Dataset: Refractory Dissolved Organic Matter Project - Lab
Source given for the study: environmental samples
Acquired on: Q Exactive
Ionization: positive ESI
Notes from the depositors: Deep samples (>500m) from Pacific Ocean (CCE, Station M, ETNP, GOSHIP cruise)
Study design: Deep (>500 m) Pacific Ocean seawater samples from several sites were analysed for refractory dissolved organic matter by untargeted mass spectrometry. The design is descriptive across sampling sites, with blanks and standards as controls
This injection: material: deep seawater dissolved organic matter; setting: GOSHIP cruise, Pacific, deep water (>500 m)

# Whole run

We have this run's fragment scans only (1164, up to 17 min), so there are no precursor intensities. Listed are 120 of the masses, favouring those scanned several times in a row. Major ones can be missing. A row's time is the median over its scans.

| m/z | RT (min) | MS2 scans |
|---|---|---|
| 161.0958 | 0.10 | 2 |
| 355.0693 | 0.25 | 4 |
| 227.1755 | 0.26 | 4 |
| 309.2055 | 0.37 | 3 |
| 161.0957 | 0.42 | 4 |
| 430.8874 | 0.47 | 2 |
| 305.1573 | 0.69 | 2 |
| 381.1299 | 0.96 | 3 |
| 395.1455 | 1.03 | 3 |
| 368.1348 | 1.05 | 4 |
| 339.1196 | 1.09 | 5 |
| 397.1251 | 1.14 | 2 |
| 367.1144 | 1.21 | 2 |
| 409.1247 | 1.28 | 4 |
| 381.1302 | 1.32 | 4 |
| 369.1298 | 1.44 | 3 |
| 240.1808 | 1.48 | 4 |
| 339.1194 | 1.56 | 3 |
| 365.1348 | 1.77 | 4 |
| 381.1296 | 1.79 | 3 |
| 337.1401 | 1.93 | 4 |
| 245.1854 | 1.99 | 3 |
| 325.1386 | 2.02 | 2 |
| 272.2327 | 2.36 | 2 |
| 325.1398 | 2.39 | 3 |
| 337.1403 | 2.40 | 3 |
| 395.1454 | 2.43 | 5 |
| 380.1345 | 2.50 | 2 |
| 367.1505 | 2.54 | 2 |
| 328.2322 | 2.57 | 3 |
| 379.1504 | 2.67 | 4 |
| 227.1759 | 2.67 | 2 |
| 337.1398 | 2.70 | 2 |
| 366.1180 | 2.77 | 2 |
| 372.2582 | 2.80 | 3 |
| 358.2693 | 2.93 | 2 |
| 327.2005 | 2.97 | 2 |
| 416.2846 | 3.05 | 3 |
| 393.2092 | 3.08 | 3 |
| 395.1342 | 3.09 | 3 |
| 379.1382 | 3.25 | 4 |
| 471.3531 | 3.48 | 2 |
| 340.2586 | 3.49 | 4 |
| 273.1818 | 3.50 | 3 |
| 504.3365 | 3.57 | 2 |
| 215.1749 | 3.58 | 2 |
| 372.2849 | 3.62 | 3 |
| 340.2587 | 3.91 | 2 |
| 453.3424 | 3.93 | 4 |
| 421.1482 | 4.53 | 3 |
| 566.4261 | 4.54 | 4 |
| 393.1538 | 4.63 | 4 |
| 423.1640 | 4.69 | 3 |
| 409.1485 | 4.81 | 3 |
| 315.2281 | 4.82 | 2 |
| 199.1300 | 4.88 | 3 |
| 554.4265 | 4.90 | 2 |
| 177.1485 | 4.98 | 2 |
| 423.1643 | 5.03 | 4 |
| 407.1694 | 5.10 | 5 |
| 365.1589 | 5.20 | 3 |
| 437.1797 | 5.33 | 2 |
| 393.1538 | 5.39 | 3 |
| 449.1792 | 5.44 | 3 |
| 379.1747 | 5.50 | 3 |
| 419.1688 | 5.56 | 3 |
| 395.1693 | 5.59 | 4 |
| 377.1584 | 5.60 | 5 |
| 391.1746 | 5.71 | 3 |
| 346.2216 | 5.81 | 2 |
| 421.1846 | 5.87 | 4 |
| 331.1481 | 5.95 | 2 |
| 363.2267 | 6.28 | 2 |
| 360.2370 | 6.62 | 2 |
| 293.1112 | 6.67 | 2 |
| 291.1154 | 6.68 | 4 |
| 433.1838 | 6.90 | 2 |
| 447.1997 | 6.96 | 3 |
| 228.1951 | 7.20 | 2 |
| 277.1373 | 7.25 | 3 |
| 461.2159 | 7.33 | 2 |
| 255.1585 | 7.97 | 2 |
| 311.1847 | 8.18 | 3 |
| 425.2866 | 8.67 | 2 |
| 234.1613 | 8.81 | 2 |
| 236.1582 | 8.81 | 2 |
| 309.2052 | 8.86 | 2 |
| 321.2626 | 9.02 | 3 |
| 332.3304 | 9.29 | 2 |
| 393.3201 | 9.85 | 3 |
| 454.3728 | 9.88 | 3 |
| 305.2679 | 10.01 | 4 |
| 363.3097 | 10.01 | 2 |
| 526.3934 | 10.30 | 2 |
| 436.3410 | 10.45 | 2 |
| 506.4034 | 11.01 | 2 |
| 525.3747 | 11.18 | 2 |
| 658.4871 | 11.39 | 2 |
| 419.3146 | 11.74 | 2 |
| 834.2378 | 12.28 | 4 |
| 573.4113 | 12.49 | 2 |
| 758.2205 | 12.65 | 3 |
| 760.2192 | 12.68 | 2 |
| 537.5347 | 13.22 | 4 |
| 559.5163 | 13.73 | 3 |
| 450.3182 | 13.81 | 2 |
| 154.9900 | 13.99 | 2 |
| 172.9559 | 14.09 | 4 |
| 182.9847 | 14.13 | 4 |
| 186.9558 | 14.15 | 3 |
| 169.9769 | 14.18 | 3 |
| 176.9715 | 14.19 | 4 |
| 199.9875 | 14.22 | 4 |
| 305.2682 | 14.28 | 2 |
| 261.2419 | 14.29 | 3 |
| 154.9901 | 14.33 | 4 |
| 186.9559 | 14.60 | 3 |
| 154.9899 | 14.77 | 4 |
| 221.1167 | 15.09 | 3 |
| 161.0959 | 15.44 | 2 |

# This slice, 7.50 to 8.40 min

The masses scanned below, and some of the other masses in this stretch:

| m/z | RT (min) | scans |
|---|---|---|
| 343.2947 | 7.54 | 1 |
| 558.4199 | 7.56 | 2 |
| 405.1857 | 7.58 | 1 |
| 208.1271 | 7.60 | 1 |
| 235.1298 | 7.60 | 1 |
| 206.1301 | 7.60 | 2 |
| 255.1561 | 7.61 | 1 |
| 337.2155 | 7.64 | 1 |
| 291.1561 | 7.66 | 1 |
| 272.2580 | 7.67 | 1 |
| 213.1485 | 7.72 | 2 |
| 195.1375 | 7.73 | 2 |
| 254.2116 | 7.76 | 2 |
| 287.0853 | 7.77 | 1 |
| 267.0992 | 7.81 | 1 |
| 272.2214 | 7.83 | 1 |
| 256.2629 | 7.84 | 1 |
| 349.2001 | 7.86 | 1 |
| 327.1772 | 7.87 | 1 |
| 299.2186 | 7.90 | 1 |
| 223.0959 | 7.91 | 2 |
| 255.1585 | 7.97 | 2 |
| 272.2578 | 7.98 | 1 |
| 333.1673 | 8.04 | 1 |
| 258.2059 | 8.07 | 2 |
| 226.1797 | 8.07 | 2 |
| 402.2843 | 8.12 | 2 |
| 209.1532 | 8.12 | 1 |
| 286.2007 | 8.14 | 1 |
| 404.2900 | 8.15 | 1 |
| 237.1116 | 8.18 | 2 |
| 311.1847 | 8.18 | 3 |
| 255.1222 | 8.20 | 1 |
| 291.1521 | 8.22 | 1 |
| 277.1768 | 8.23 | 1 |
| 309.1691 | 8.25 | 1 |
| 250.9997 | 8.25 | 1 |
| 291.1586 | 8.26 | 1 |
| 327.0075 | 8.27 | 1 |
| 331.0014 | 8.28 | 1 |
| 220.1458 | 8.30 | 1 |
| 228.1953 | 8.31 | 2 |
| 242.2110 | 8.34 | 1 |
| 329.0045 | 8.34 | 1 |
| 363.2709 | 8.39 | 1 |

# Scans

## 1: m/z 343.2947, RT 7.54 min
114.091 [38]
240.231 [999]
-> The ion is C19H39N2O3+.
Annotated peaks: 240.231 = C15H30NO+

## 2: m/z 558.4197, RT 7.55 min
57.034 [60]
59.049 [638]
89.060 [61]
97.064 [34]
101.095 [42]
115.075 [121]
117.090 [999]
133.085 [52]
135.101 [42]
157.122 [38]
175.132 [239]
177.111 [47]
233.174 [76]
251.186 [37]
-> [M+NH4]+ of C27H56O10, probably PPG (9), CC(O)COC(C)COC(C)COC(C)COC(C)COC(C)COC(C)COC(C)COC(C)CO.
Structure candidates for C27H56O10 [M+NH4]+, most likely first: PPG (9), CC(O)COC(C)COC(C)COC(C)COC(C)COC(C)COC(C)COC(C)COC(C)CO (90%); none of these (10%)
Annotated peaks: 233.174 = C12H25O4+; 177.111 = C8H17O4+; 175.132 = C9H19O3+; 135.101 = C6H15O3+; 133.085 = C6H13O3+; 117.090 = C6H13O2+; 115.075 = C6H11O2+; 101.095 = C6H13O+; 89.060 = C4H9O2+ (*COC(C)CO); 59.049 = C3H7O+; 57.034 = C3H5O+

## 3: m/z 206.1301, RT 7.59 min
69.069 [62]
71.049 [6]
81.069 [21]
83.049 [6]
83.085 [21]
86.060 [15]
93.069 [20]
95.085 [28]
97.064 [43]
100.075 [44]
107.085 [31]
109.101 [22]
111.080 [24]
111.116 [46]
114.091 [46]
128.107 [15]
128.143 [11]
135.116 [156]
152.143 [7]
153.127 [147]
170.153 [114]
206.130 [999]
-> C10H21ClNO+; most likely C10H20ClNO as [M+H]+. No structure assigned. This scan alone may not settle the call.
Structure candidates for C10H20ClNO [M+H]+, most likely first: 10-chlorodecanamide, NC(=O)CCCCCCCCCCl (24%); none of these (76%)
Annotated peaks: 206.130 = C10H21ClNO+ (precursor); 170.153 = C10H20NO+ (HCl lost); 152.143 = C10H18N+; 128.143 = C8H18N+ (C2H3ClO lost); 128.107 = C7H14NO+ (C3H7Cl lost); 114.091 = C6H12NO+ (C4H9Cl lost); 111.116 = C8H15+ (C2H6ClNO lost); 111.080 = C7H11O+; 109.101 = C8H13+; 107.085 = C8H11+; 100.075 = C5H10NO+; 97.064 = C6H9O+; 95.085 = C7H11+; 93.069 = C7H9+; 86.060 = C4H8NO+; 83.085 = C6H11+; 81.069 = C6H9+; 69.069 = C5H9+

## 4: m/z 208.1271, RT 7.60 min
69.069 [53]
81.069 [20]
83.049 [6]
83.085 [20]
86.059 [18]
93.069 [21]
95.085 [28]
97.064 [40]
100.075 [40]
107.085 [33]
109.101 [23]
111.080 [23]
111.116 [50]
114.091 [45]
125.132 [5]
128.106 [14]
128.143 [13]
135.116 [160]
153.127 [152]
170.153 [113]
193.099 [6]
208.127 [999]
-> C10H21ClNO+; most likely C10H20ClNO as [M+H]+. No structure assigned. The selected precursor is its M+2 isotope peak.

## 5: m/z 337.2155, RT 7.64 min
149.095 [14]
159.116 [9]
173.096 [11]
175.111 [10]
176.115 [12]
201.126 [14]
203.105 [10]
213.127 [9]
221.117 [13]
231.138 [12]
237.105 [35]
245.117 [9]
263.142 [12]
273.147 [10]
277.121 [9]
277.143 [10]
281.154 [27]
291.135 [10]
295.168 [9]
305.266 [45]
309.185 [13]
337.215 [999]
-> Mass differences fit C3H6 to 295.168. Low-mass fragments fit 149.095 C10H13O+.

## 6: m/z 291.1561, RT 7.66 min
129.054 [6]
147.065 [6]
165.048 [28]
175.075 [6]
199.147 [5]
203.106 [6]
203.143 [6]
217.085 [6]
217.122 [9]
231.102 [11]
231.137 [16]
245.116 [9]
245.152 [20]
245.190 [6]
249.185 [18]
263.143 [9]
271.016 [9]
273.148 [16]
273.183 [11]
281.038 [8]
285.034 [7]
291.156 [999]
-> The ion is C15H24NaO4+. Another ion of the same compound would help confirm this.

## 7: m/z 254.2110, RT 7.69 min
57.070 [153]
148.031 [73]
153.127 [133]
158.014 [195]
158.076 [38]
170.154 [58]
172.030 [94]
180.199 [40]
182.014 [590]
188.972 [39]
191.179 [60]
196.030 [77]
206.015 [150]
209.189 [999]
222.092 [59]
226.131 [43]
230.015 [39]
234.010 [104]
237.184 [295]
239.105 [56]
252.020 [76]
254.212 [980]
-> The ion is C15H28NO2+. May be an in-source fragment.
Annotated peaks: 254.212 = C15H28NO2+ (precursor); 237.184 = C15H25O2+ (NH3 lost); 209.189 = C14H25O+ (CH3NO lost); 191.179 = C14H23+ (CH5NO2 lost); 170.154 = C10H20NO+ (C5H8O lost); 153.127 = C10H17O+; 57.070 = C4H9+

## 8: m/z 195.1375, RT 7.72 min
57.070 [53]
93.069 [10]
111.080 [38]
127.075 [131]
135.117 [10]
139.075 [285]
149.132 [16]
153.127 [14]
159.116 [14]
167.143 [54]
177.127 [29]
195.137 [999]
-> The ion is C12H19O2+.
Annotated peaks: 195.137 = C12H19O2+ (precursor); 177.127 = C12H17O+ (H2O lost); 167.143 = C11H19O+ (CO lost); 159.116 = C12H15+ (2 H2O lost); 153.127 = C10H17O+ (C2H2O lost); 149.132 = C11H17+ (CH2O2 lost); 139.075 = C8H11O2+ (C4H8 lost); 127.075 = C7H11O2+ (C5H8 lost); 111.080 = C7H11O+ (C5H8O lost); 57.070 = C4H9+

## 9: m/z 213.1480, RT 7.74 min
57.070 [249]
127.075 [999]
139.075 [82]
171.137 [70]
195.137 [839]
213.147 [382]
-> The ion is C12H21O3+.
Annotated peaks: 213.147 = C12H21O3+ (precursor); 195.137 = C12H19O2+ (H2O lost); 171.137 = C10H19O2+ (C2H2O lost); 139.075 = C8H11O2+ (C4H10O lost); 127.075 = C7H11O2+ (C5H10O lost); 57.070 = C4H9+

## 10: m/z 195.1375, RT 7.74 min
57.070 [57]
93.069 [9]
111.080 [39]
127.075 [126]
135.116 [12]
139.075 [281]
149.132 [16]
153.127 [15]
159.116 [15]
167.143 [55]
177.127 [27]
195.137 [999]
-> The ion is C12H19O2+.
Annotated peaks: 195.137 = C12H19O2+ (precursor); 177.127 = C12H17O+ (H2O lost); 167.143 = C11H19O+ (CO lost); 159.116 = C12H15+ (2 H2O lost); 153.127 = C10H17O+ (C2H2O lost); 149.132 = C11H17+ (CH2O2 lost); 139.075 = C8H11O2+ (C4H8 lost); 135.116 = C10H15+ (C2H4O2 lost); 127.075 = C7H11O2+ (C5H8 lost); 111.080 = C7H11O+ (C5H8O lost); 57.070 = C4H9+

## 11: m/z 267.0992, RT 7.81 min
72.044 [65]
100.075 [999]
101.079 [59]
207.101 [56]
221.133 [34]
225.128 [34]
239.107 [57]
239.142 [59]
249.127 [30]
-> Low-mass fragments fit 100.075 C5H10NO+, 72.044 C3H6NO+.

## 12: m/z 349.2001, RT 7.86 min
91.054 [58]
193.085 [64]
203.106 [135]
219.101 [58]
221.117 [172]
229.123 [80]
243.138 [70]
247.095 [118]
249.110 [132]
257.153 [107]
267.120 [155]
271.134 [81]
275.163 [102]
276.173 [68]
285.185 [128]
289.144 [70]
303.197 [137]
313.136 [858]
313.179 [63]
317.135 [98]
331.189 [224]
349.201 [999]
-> Mass differences fit H2O to 331.189. Low-mass fragments fit 91.054 C7H7+.

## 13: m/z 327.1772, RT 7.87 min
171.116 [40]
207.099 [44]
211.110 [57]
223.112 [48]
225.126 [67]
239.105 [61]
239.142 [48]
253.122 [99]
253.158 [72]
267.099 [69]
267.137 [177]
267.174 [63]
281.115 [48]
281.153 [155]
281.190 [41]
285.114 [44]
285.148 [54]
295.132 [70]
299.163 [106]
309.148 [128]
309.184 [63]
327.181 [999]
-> Low-mass fragments fit 171.116 C13H15+.

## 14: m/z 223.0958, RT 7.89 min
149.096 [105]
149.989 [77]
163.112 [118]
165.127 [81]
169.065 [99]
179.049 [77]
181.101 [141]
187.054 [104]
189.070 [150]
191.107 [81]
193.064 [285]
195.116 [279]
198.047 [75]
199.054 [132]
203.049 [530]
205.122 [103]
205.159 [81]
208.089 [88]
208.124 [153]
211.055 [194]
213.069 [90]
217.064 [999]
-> The ion is C12H15O4+. This scan alone may not settle the call.

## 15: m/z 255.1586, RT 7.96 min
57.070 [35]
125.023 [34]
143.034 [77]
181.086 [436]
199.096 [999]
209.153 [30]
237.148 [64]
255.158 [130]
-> C14H23O4+; most likely C14H22O4 as [M+H]+. No structure assigned.
Structure candidates for C14H22O4 [M+H]+, most likely first: dibutyl hex-3-ynedioate, CCCCOC(=O)CC#CCC(=O)OCCCC (6%); dibutyl 2,3-dimethylidenebutanedioate, C=C(C(=C)C(=O)OCCCC)C(=O)OCCCC (5%); none of these (89%)
Annotated peaks: 255.158 = C14H23O4+ (precursor); 237.148 = C14H21O3+ (H2O lost); 199.096 = C10H15O4+ (C4H8 lost); 181.086 = C10H13O3+ (C4H10O lost); 143.034 = C6H7O4+

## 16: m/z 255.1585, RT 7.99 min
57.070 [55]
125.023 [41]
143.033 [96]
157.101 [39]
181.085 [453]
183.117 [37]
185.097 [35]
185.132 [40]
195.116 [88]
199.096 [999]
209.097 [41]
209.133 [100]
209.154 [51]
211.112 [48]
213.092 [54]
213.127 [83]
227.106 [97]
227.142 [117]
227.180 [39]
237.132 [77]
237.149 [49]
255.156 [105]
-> Best ion formula, uncertain: C14H23O4+. The call may need more than this one scan.
Annotated peaks: 255.156 = C14H23O4+ (precursor); 199.096 = C10H15O4+ (C4H8 lost); 181.085 = C10H13O3+ (C4H10O lost); 143.033 = C6H7O4+; 125.023 = C6H5O3+; 57.070 = C4H9+

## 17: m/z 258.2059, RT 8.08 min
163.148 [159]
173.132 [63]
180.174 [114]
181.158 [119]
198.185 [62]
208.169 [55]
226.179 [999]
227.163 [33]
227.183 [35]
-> C14H28NO3+; most likely C14H27NO3 as [M+H]+. No structure assigned.
Structure candidates for C14H27NO3 [M+H]+, most likely first: COC(=O)CCCCCCCCCCCC(N)=O (in silico) (9%); 14-amino-14-oxotetradecanoic acid, NC(=O)CCCCCCCCCCCCC(=O)O (in silico) (3%); none of these (88%)
Annotated peaks: 226.179 = C13H24NO2+ (CH4O lost); 208.169 = C13H22NO+; 198.185 = C12H24NO+ (C2H4O2 lost); 181.158 = C12H21O+ (C2H7NO2 lost); 180.174 = C12H22N+ (C2H6O3 lost); 173.132 = C13H17+; 163.148 = C12H19+

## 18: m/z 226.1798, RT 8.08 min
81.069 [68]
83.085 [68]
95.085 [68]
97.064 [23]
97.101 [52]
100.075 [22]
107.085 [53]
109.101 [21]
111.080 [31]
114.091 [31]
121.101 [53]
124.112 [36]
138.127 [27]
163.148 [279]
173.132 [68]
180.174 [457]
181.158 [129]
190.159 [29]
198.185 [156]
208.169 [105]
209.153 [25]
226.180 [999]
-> The ion is C13H24NO2+.
Annotated peaks: 226.180 = C13H24NO2+ (precursor); 209.153 = C13H21O2+ (NH3 lost); 208.169 = C13H22NO+ (H2O lost); 198.185 = C12H24NO+ (CO lost); 190.159 = C13H20N+ (2 H2O lost); 181.158 = C12H21O+ (CH3NO lost); 180.174 = C12H22N+ (CH2O2 lost); 173.132 = C13H17+ (2 H2O + NH3 lost); 163.148 = C12H19+ (CH5NO2 lost); 138.127 = C9H16N+ (C4H8O2 lost); 124.112 = C8H14N+; 121.101 = C9H13+; 114.091 = C6H12NO+; 111.080 = C7H11O+; 109.101 = C8H13+; 107.085 = C8H11+; 100.075 = C5H10NO+; 97.101 = C7H13+; 97.064 = C6H9O+; 95.085 = C7H11+; 83.085 = C6H11+; 81.069 = C6H9+

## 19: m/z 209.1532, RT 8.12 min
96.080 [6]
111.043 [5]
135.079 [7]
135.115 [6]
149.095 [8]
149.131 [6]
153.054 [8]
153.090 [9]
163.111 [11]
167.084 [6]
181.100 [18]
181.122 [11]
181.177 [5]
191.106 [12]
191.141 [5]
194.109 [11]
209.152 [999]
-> C13H21O2+; most likely C13H20O2 as [M+H]+. No structure assigned.

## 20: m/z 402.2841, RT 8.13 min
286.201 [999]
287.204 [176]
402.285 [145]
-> Tentatively butyl 3-[bis(3-butoxy-3-oxopropyl)amino]propanoate, CCCCOC(=O)CCN(CCC(=O)OCCCC)CCC(=O)OCCCC (C21H39NO6, [M+H]+).
Structure candidates for C21H39NO6 [M+H]+, most likely first: butyl 3-[bis(3-butoxy-3-oxopropyl)amino]propanoate, CCCCOC(=O)CCN(CCC(=O)OCCCC)CCC(=O)OCCCC (53%); CC(C)COC(=O)CCN(CCC(=O)OCC(C)C)CCC(=O)OCC(C)C (9%); none of these (38%)
Annotated peaks: 402.285 = C21H40NO6+ (precursor); 286.201 = C15H28NO4+

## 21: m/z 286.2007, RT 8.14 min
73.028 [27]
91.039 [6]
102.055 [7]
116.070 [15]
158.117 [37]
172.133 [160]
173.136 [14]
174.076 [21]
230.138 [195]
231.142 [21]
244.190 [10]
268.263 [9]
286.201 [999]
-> Best ion formula, uncertain: C15H28NO4+.
Annotated peaks: 286.201 = C15H28NO4+ (precursor); 244.190 = C13H26NO3+ (C2H2O lost); 230.138 = C11H20NO4+ (C4H8 lost); 174.076 = C7H12NO4+; 172.133 = C9H18NO2+; 158.117 = C8H16NO2+; 116.070 = C5H10NO2+; 73.028 = C3H5O2+

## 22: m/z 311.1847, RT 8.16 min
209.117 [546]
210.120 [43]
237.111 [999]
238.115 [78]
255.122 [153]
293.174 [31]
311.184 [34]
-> Best ion formula, uncertain: C17H27O5+.
Annotated peaks: 311.184 = C17H27O5+ (precursor); 255.122 = C13H19O5+ (C4H8 lost); 237.111 = C13H17O4+ (C4H10O lost); 209.117 = C12H17O3+

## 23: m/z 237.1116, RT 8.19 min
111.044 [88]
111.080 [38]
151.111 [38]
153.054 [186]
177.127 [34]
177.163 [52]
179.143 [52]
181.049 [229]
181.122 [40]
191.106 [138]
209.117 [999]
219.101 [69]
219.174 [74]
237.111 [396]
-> The ion is C13H17O4+.
Annotated peaks: 237.111 = C13H17O4+ (precursor); 219.101 = C13H15O3+ (H2O lost); 209.117 = C12H17O3+ (CO lost); 191.106 = C12H15O2+ (CH2O2 lost); 181.049 = C9H9O4+ (C4H8 lost); 153.054 = C8H9O3+ (C5H8O lost); 111.044 = C6H7O2+

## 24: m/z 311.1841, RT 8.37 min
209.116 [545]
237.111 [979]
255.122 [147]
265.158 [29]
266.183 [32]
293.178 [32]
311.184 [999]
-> C17H27O5+; most likely C17H26O5 as [M+H]+. No structure assigned.
Annotated peaks: 311.184 = C17H27O5+ (precursor); 255.122 = C13H19O5+ (C4H8 lost); 237.111 = C13H17O4+ (C4H10O lost); 209.116 = C12H17O3+

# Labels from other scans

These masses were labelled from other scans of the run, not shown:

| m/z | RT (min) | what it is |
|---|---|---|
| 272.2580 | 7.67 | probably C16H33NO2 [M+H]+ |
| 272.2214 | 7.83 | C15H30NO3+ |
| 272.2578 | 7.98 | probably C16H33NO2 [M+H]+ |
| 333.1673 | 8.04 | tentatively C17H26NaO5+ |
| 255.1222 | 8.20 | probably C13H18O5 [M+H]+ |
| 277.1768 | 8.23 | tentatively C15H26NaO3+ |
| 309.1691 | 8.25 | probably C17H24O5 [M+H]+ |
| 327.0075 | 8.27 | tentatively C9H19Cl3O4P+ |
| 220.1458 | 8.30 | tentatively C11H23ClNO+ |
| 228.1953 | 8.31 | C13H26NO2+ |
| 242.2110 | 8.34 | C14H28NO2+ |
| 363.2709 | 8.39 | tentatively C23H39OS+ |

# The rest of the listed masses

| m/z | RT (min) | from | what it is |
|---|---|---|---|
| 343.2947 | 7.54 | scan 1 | C19H39N2O3+ |
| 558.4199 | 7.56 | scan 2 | likely PPG (9), C27H56O10 [M+NH4]+, usually a lab contaminant |
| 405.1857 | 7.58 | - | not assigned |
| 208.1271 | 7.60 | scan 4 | perhaps an isotope peak of C10H21ClNO+ |
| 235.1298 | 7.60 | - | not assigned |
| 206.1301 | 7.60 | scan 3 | probably C10H20ClNO [M+H]+ |
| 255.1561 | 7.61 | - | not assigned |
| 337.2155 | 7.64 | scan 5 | not assigned |
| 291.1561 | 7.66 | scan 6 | probably C15H24NaO4+ |
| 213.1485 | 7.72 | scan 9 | C12H21O3+ |
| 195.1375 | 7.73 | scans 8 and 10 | C12H19O2+ |
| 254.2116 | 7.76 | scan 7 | probably C15H28NO2+ |
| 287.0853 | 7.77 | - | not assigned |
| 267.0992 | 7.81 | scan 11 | not assigned |
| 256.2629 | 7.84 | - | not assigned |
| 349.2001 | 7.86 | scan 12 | not assigned |
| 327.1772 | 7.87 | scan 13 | not assigned |
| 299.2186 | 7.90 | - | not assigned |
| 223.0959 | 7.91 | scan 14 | probably C12H15O4+ |
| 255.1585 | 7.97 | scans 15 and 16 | probably C14H22O4 [M+H]+ |
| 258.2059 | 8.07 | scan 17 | probably C14H27NO3 [M+H]+ |
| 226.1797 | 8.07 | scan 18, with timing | probably [M+NH4]+ of the molecule that gives 209.1532 (C13H20O2) |
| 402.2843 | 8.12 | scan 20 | tentatively butyl 3-[bis(3-butoxy-3-oxopropyl)amino]propanoate, C21H39NO6 [M+H]+, usually a lab contaminant |
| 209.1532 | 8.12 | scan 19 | probably C13H20O2 [M+H]+ |
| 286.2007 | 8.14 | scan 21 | tentatively C15H28NO4+ |
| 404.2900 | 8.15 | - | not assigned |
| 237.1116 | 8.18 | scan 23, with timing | probably [M+H-H2O]+ of the molecule that gives 255.1222 (C13H18O5) |
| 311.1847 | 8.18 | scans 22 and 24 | probably C17H26O5 [M+H]+ |
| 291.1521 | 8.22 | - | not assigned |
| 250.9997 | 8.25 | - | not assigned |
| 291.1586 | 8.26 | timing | probably [M+H-H2O]+ of the molecule that gives 309.1691 (C17H24O5) |
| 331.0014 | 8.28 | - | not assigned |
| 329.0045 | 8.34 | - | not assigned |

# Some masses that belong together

- At 8.12 min, 2 masses probably come from one molecule, C13H20O2: 209.1532 [M+H]+ and 226.1797 [M+NH4]+.
- At 8.20 min, 2 masses probably come from one molecule, C13H18O5: 255.1222 [M+H]+ and 237.1116 [M+H-H2O]+.
- At 8.25 min, 2 masses probably come from one molecule, C17H24O5: 309.1691 [M+H]+ and 291.1586 [M+H-H2O]+.